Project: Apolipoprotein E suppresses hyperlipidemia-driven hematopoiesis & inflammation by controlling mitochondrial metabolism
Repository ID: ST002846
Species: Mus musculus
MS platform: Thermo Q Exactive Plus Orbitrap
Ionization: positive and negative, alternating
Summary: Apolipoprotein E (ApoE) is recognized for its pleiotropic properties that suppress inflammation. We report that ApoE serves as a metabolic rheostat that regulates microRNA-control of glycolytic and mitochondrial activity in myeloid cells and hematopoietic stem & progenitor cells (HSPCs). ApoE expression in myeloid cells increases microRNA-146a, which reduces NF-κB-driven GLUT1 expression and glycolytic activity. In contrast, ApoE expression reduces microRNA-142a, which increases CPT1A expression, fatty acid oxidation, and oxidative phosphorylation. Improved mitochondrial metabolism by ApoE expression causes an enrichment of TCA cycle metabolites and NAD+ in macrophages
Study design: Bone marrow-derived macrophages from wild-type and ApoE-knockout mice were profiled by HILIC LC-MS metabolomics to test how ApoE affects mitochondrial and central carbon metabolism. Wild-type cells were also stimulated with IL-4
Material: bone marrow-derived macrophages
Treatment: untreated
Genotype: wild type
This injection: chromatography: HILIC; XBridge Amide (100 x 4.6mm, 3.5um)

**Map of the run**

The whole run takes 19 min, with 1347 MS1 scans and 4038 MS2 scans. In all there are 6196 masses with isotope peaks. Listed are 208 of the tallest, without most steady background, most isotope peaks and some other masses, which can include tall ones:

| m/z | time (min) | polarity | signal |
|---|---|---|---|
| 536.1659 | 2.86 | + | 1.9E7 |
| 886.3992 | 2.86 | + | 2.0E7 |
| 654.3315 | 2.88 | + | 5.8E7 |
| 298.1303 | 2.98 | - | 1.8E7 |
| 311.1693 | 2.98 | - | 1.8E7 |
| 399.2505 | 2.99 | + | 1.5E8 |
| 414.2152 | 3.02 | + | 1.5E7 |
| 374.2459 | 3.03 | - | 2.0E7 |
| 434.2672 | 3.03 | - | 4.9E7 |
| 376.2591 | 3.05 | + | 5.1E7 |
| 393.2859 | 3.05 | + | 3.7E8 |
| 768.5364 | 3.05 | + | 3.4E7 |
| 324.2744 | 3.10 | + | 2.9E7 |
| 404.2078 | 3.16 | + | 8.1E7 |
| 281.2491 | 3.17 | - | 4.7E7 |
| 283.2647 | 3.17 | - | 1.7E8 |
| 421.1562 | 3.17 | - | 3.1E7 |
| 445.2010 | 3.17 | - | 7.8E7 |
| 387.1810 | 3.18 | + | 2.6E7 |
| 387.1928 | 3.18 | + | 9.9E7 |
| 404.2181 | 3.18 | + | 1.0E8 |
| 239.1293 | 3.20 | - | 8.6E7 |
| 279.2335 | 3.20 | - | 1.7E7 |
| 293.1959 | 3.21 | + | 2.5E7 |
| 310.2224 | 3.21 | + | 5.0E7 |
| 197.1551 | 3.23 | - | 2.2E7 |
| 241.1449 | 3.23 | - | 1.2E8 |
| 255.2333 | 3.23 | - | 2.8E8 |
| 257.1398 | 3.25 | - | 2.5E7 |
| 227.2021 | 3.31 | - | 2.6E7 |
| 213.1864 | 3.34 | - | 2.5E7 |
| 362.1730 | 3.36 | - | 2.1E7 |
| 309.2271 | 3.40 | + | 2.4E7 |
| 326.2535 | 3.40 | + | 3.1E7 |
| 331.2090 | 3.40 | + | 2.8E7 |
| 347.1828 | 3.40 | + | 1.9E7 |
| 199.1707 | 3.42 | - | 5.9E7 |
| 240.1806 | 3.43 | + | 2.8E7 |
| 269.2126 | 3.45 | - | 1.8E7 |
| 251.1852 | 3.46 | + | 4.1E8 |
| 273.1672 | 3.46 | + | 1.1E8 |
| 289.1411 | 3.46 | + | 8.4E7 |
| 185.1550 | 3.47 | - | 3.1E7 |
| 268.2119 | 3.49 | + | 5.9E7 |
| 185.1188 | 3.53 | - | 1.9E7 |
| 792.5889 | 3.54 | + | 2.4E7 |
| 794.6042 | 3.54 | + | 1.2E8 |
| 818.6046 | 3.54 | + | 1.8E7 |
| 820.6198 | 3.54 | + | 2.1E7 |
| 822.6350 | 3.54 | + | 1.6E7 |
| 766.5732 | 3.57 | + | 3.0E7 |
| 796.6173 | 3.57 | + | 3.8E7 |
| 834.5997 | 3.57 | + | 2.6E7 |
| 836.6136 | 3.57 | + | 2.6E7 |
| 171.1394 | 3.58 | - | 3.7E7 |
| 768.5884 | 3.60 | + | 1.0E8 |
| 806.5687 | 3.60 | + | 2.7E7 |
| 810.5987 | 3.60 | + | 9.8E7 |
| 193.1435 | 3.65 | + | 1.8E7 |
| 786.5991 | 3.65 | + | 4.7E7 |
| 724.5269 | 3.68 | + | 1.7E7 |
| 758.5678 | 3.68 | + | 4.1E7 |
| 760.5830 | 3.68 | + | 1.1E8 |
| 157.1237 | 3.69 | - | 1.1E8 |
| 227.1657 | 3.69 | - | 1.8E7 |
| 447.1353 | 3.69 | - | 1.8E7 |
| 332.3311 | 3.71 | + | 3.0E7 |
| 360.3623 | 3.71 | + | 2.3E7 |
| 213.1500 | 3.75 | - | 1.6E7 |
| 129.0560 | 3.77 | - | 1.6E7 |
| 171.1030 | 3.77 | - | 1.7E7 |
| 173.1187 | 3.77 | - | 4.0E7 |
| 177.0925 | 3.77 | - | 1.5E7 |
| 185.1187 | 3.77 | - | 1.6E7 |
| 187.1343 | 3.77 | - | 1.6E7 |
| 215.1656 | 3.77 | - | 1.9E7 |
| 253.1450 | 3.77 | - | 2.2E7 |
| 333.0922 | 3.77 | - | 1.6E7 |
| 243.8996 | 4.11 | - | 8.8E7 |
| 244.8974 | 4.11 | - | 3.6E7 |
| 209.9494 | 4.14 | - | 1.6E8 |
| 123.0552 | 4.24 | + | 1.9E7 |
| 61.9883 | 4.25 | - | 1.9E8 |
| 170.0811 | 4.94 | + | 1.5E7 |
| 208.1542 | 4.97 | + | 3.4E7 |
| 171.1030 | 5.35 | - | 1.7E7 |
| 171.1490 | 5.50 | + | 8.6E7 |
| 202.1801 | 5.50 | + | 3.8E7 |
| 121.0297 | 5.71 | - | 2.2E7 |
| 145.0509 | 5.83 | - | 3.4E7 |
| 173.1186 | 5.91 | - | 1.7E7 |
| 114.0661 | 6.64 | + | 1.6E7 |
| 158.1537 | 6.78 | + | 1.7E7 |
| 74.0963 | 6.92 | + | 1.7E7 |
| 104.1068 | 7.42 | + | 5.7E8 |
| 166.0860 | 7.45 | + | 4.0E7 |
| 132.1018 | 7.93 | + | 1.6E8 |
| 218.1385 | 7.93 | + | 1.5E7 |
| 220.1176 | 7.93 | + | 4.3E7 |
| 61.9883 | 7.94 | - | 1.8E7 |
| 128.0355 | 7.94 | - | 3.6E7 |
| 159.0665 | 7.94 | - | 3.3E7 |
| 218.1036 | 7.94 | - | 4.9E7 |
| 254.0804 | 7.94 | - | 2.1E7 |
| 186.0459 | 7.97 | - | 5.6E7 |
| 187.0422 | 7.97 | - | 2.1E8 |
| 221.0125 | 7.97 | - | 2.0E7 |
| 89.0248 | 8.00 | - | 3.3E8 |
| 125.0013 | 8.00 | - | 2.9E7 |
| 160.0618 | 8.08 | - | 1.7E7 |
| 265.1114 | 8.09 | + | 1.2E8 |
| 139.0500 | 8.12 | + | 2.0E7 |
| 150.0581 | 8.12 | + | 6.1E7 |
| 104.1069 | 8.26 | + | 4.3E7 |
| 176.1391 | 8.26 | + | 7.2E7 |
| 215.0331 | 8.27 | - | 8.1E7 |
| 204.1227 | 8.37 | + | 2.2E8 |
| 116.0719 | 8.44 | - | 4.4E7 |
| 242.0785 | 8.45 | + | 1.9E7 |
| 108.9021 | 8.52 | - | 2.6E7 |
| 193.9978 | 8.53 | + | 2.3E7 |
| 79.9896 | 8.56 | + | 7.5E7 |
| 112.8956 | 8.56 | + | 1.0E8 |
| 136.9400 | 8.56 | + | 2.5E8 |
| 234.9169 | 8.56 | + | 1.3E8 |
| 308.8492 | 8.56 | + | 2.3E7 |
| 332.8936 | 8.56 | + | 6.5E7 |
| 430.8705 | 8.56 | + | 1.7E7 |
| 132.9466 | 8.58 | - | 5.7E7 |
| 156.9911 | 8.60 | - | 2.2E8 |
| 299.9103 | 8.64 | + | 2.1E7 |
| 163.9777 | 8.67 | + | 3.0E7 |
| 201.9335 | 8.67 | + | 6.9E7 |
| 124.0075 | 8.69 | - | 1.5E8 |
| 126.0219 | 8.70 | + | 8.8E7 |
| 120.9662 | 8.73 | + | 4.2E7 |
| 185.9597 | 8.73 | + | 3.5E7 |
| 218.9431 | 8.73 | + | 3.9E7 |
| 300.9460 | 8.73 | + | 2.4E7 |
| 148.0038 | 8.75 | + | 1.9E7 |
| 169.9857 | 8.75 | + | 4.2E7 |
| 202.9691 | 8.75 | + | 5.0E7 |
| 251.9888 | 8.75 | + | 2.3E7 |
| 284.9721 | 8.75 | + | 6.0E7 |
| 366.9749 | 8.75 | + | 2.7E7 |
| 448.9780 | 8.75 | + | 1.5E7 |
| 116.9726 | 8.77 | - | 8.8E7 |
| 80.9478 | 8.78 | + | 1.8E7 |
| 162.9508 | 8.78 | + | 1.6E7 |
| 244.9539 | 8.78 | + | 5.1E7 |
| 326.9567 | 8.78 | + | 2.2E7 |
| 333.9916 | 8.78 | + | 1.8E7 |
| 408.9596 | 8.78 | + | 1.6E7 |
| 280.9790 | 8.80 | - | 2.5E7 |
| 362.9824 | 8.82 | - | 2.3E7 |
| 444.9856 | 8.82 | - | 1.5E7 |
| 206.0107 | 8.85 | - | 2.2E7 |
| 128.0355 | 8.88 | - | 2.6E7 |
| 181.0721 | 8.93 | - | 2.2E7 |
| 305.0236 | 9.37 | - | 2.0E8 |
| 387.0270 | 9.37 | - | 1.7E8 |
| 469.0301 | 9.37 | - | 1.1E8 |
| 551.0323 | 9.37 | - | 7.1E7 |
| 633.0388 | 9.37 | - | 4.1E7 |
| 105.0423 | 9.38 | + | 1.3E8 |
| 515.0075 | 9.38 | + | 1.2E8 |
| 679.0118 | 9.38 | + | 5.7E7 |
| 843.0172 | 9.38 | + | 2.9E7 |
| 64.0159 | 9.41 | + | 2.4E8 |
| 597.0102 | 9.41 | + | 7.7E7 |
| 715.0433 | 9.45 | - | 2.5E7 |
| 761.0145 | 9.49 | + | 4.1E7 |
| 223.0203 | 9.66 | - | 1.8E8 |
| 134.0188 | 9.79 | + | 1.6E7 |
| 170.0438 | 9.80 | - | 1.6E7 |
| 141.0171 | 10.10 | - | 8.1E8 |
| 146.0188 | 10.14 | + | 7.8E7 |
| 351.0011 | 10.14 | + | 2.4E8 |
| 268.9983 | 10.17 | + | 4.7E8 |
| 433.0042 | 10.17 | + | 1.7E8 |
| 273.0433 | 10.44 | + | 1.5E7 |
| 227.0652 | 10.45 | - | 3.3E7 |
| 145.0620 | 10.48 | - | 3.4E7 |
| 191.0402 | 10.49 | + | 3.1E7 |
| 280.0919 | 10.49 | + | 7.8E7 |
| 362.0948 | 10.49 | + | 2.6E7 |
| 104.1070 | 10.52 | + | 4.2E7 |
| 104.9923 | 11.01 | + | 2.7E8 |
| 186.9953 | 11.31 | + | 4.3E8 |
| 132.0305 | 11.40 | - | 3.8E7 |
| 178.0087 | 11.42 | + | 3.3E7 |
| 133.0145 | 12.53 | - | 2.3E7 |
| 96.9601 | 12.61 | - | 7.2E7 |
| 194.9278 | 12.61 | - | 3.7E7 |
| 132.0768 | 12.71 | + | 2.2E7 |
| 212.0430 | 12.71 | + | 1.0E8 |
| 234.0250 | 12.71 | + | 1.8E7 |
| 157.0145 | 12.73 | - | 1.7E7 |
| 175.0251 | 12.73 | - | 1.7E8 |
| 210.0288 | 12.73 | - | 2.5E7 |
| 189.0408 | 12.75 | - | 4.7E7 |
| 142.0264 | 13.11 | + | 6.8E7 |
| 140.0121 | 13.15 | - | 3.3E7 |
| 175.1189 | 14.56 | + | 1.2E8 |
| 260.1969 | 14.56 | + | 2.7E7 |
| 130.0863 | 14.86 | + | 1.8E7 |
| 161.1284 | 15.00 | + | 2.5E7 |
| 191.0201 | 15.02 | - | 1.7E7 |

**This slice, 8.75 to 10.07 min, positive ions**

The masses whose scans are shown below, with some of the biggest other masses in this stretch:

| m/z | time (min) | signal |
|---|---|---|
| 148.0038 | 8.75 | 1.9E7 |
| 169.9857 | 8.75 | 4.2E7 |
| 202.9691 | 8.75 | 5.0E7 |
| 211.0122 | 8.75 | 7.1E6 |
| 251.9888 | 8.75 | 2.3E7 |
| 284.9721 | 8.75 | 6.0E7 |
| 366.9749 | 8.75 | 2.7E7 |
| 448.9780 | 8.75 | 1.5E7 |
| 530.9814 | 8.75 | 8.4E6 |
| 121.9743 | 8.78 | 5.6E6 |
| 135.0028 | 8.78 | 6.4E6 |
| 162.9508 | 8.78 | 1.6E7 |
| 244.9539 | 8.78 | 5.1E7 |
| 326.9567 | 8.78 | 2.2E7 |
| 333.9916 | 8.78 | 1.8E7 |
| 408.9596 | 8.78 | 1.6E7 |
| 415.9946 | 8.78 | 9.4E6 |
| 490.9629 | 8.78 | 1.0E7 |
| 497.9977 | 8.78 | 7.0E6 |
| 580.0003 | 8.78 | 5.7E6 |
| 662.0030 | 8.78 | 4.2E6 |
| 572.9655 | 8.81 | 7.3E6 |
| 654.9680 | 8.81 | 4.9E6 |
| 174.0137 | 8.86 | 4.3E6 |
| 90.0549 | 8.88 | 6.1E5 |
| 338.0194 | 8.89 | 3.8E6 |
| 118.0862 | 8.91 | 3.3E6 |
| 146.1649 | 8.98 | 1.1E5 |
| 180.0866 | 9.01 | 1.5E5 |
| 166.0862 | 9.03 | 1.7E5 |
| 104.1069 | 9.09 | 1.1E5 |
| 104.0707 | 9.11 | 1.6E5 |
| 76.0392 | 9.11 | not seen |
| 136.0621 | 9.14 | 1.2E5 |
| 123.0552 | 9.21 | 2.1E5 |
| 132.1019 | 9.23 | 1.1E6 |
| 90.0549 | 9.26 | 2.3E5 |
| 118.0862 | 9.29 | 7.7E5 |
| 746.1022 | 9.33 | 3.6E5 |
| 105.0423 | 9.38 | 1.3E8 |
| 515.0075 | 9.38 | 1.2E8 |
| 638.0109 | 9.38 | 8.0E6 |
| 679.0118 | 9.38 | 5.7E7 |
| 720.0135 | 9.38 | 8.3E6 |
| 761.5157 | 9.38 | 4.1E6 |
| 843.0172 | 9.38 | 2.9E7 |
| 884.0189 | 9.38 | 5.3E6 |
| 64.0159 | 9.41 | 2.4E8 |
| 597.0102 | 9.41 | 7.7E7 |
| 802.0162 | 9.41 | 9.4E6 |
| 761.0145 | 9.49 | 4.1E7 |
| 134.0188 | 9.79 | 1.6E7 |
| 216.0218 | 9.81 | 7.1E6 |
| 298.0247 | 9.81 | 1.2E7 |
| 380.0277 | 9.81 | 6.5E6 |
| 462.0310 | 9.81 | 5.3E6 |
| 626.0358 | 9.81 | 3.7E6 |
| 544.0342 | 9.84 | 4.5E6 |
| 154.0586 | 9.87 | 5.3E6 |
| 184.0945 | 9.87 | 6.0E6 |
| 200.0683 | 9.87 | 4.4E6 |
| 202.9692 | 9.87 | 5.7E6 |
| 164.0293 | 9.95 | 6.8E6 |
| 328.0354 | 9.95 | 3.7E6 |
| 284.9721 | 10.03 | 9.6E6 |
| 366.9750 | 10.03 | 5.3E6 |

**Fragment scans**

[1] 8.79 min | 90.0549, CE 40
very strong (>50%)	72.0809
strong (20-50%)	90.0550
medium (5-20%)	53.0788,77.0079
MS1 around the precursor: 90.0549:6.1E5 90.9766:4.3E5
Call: Ion formula probably C3H8NO2+. Some main peaks are unassigned, so the spectrum may be mixed.

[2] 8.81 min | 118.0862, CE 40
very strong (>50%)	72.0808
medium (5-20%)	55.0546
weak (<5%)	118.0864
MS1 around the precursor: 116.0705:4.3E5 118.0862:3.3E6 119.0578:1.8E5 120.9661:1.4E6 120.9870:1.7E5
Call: Ion formula C5H12NO2+; adduct and structure open.
Peak formulas, by exact mass: 55.0546: C4H7+ (loss of CH5NO2); 72.0808: C4H10N+ (loss of CH2O2); 118.0864: precursor

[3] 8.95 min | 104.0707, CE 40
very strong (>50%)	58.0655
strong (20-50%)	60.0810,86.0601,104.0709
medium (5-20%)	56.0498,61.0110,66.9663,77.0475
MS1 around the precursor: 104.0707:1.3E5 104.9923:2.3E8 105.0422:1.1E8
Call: Ion C4H10NO2+, likely [M+H]+ of C4H9NO2; structure open.
Peak formulas, by exact mass: 56.0498: C3H6N+ (loss of CH4O2); 58.0655: C3H8N+ (loss of CH2O2); 60.0810: C3H10N+ (loss of CO2); 86.0601: C4H8NO+ (loss of H2O); 104.0709: precursor

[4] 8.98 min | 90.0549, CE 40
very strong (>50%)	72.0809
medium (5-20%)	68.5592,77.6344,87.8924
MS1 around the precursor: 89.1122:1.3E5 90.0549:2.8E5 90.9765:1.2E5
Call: Ion formula C3H8NO2+; adduct and structure open. A better scan would help confirm this. Some main peaks are unassigned, so the spectrum may be mixed.

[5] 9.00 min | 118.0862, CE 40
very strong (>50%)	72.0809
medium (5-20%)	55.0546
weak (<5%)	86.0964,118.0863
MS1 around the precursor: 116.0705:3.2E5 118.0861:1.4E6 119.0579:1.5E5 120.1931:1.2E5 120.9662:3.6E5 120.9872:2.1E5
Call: Ion formula C5H12NO2+; adduct and structure open. Class: Carboxylic acids and derivatives.
Peak formulas, by exact mass: 55.0546: C4H7+ (loss of CH5NO2); 72.0809: C4H10N+ (loss of CH2O2); 118.0863: precursor

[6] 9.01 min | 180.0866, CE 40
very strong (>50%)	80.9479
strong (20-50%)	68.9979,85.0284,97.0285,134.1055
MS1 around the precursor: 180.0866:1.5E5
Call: Ion formula probably C6H14NO5+. Some main peaks are unassigned, so the spectrum may be mixed.

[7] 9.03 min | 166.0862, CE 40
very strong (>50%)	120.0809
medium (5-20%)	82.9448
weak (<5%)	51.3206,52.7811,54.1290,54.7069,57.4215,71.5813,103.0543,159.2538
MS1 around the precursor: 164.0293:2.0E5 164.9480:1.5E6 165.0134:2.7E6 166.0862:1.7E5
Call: Ion C9H12NO2+, likely [M+H]+ of C9H11NO2; structure open.
Candidates for C9H11NO2 [M+H]+, with the chance of each: Phenylalanine, NC(Cc1ccccc1)C(=O)O, p=34%; none of these, p=66%
Peak formulas, by exact mass: 103.0543: C8H7+ (loss of CH5NO2); 120.0809: C8H10N+ (loss of CH2O2)

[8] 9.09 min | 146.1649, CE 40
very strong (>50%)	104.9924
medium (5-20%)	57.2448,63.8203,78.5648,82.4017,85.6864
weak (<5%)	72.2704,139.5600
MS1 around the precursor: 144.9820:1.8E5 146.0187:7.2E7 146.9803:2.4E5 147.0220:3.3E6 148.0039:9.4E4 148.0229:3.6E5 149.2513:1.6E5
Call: Ion formula probably C7H20N3+. A better scan would help confirm this. Some main peaks are unassigned, so the spectrum may be mixed.

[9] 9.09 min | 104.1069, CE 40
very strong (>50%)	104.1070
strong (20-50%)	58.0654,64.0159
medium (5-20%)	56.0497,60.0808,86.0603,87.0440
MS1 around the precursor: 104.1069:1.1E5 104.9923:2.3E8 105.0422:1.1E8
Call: [M]+ of C5H14NO; best candidate, uncertain: Choline, C[N+](C)(C)CCO.

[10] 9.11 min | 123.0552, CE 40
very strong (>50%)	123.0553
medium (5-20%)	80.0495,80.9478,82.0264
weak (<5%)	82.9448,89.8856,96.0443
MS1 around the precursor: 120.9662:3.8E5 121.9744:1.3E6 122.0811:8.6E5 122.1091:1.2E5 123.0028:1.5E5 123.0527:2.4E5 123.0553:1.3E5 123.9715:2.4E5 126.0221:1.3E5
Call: Ion formula C6H7N2O+; adduct and structure open. The spectrum may be mixed.

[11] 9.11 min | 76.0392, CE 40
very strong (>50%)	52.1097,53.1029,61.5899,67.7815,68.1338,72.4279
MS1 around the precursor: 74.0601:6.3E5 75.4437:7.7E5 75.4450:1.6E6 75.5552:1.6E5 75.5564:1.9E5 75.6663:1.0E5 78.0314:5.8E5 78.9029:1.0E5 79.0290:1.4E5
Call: Ion formula probably C2H6NO2+. A better scan would help confirm this. Some main peaks are unassigned, so the spectrum may be mixed.

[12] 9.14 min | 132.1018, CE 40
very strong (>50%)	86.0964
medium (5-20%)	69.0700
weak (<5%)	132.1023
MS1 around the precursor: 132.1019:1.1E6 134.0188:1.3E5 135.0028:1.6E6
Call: Tentatively Isoleucine, CCC(C)C(N)C(=O)O or a related isomer (C6H13NO2, [M+H]+).
Candidates for C6H13NO2 [M+H]+, with the chance of each: Isoleucine, CCC(C)C(N)C(=O)O, p=32%; Leucine, CC(C)CC(N)C(=O)O, p=9%; Norleucine, CCCCC(N)C(=O)O, p=3%; none of these, p=56%
Peak formulas, by exact mass: 69.0700: C5H9+ (loss of CH5NO2); 86.0964: C5H12N+ (loss of CH2O2); 132.1023: precursor

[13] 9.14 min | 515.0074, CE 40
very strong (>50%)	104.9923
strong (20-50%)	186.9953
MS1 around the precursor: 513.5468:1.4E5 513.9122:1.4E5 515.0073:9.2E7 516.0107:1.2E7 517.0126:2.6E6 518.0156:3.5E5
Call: Probably not a sample metabolite as such: salt cluster ion, C12H18O12Na7+.

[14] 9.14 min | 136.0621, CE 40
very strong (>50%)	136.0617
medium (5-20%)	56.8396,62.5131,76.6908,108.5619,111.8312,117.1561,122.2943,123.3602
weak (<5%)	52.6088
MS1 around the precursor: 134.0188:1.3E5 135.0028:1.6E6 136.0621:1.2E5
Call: Ion formula probably C5H6N5+. A better scan would help confirm this.

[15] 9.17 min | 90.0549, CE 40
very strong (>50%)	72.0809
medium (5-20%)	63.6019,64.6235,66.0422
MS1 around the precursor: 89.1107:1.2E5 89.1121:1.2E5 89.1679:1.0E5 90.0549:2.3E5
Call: Ion formula C3H8NO2+; adduct and structure open. A better scan would help confirm this. Some main peaks are unassigned, so the spectrum may be mixed.

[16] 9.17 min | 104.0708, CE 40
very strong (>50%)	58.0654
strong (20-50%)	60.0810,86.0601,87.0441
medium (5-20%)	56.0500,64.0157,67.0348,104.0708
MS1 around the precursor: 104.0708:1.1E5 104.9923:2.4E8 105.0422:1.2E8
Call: Ion C4H10NO2+, likely [M+H]+ of C4H9NO2; structure open.
Peak formulas, by exact mass: 56.0500: C3H6N+ (loss of CH4O2); 58.0654: C3H8N+ (loss of CH2O2); 60.0810: C3H10N+ (loss of CO2); 86.0601: C4H8NO+ (loss of H2O); 87.0441: C4H7O2+ (loss of NH3); 104.0708: precursor

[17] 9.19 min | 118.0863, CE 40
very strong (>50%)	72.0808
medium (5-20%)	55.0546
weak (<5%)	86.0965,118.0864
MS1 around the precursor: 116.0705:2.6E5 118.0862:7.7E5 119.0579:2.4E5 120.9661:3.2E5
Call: Ion formula C5H12NO2+; adduct and structure open.
Peak formulas, by exact mass: 55.0546: C4H7+ (loss of CH5NO2); 72.0808: C4H10N+ (loss of CH2O2); 118.0864: precursor

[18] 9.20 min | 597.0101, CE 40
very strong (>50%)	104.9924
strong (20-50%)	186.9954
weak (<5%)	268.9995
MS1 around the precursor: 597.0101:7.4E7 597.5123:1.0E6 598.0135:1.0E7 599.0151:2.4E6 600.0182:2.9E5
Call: Probably not a sample metabolite as such: salt cluster ion, C14H21O14Na8+.

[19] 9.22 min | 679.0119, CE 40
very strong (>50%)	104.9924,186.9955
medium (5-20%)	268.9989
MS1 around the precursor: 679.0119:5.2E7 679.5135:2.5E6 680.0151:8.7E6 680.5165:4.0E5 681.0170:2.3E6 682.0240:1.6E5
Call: Probably not a sample metabolite as such: salt cluster ion, C16H24O16Na9+.

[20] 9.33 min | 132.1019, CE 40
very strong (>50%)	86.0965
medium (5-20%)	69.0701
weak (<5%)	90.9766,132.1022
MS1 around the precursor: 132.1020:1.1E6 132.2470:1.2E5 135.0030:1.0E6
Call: Ion C6H14NO2+, likely [M+H]+ of C6H13NO2; structure open. Class: Carboxylic acids and derivatives.
Candidates for C6H13NO2 [M+H]+, with the chance of each: Leucine, CC(C)CC(N)C(=O)O, p=34%; Isoleucine, CCC(C)C(N)C(=O)O, p=8%; Norleucine, CCCCC(N)C(=O)O, p=3%; none of these, p=55%
Peak formulas, by exact mass: 69.0701: C5H9+ (loss of CH5NO2); 86.0965: C5H12N+ (loss of CH2O2); 132.1022: precursor

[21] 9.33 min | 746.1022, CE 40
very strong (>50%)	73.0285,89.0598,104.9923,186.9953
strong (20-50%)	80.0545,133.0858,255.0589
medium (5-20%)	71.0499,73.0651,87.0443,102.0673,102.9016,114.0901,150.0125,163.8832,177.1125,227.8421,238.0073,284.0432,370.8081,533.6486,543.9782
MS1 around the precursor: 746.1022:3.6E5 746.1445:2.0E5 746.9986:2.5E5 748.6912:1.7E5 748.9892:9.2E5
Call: Small ions: 89.0598 C4H9O2+, 87.0443 C4H7O2+, 73.0651 C4H9O+, 73.0285 C3H5O2+, 71.0499 C4H7O+. No formula scored well. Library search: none.

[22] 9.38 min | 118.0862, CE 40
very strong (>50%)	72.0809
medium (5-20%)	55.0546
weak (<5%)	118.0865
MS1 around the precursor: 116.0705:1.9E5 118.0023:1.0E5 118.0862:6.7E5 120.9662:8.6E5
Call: Ion formula C5H12NO2+; adduct and structure open.
Peak formulas, by exact mass: 55.0546: C4H7+ (loss of CH5NO2); 72.0809: C4H10N+ (loss of CH2O2); 118.0865: precursor

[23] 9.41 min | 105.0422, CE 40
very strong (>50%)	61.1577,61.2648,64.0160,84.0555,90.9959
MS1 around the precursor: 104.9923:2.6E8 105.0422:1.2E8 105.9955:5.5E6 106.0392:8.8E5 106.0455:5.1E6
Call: Ion formula probably C4H6N2Na+. Some main peaks are unassigned, so the spectrum may be mixed. The spectrum may be mixed.

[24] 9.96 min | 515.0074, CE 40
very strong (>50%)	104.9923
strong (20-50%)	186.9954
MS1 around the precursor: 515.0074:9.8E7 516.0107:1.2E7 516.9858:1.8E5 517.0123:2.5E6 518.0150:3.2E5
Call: Probably not a sample metabolite as such: salt cluster ion, C12H18O12Na7+.

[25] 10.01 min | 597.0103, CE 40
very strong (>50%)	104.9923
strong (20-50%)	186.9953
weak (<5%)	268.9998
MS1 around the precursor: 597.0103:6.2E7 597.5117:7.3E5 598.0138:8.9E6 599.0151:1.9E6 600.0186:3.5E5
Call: Probably not a sample metabolite as such: salt cluster ion, C14H21O14Na8+.

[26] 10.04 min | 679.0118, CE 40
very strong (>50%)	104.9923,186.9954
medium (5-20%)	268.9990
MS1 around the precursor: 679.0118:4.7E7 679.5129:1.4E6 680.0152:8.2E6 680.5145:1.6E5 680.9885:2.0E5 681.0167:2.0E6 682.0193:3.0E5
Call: Probably not a sample metabolite as such: salt cluster ion, C16H24O16Na9+.

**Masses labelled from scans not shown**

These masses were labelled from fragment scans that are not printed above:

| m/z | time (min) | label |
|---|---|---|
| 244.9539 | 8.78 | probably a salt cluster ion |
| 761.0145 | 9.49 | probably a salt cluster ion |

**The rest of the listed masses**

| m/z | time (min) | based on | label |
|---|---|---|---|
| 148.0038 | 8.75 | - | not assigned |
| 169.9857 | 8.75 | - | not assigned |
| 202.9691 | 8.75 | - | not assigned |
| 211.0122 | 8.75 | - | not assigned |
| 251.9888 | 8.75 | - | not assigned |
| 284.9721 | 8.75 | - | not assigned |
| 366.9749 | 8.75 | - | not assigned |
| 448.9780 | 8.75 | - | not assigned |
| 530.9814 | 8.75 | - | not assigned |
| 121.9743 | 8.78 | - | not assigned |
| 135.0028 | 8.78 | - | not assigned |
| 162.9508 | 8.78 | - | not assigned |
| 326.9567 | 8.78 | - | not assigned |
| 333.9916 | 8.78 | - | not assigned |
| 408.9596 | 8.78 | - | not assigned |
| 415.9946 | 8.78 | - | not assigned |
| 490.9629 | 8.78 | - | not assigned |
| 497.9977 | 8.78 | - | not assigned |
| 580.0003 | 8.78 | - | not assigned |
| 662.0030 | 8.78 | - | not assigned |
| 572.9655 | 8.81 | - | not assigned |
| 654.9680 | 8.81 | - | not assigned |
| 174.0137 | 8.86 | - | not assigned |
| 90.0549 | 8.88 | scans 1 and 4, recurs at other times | tentatively C3H8NO2+ (the spectrum may be mixed) (perhaps background, or a peak's tail) |
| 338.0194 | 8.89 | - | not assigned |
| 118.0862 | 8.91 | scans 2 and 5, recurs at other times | C5H12NO2+ (perhaps background, or a peak's tail) |
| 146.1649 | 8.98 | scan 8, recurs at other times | tentatively C7H20N3+ (the spectrum may be mixed) (perhaps background, or a peak's tail) |
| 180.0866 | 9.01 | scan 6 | tentatively C6H14NO5+ (the spectrum may be mixed) |
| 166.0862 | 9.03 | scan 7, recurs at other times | probably C9H11NO2 [M+H]+ (perhaps background, or a peak's tail) |
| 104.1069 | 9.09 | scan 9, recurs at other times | tentatively Choline, C5H14NO [M]+ (perhaps background, or a peak's tail) |
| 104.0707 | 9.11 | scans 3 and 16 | probably C4H9NO2 [M+H]+ |
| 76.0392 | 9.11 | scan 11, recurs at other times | tentatively C2H6NO2+ (the spectrum may be mixed) (not in the survey scan, so doubtful) (perhaps background, or a peak's tail) |
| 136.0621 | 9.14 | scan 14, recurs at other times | tentatively C5H6N5+ (perhaps background, or a peak's tail) |
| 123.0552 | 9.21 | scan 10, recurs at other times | probably C6H7N2O+ (the spectrum may be mixed) (perhaps background, or a peak's tail) |
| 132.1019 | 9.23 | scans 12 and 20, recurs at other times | tentatively Isoleucine or an isomer, C6H13NO2 [M+H]+ (perhaps background, or a peak's tail) |
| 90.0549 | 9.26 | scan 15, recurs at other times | probably C3H8NO2+ (the spectrum may be mixed) (perhaps background, or a peak's tail) |
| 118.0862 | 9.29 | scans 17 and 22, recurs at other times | C5H12NO2+ (perhaps background, or a peak's tail) |
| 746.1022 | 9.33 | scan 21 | not assigned |
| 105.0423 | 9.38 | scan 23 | tentatively C4H6N2Na+ (the spectrum may be mixed) |
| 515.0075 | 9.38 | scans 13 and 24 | probably a salt cluster ion |
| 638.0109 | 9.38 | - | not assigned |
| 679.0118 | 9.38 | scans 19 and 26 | probably a salt cluster ion |
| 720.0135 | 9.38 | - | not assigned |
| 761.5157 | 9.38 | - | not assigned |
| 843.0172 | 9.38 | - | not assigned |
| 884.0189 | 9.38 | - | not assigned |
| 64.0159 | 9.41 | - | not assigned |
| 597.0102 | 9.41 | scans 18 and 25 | probably a salt cluster ion |
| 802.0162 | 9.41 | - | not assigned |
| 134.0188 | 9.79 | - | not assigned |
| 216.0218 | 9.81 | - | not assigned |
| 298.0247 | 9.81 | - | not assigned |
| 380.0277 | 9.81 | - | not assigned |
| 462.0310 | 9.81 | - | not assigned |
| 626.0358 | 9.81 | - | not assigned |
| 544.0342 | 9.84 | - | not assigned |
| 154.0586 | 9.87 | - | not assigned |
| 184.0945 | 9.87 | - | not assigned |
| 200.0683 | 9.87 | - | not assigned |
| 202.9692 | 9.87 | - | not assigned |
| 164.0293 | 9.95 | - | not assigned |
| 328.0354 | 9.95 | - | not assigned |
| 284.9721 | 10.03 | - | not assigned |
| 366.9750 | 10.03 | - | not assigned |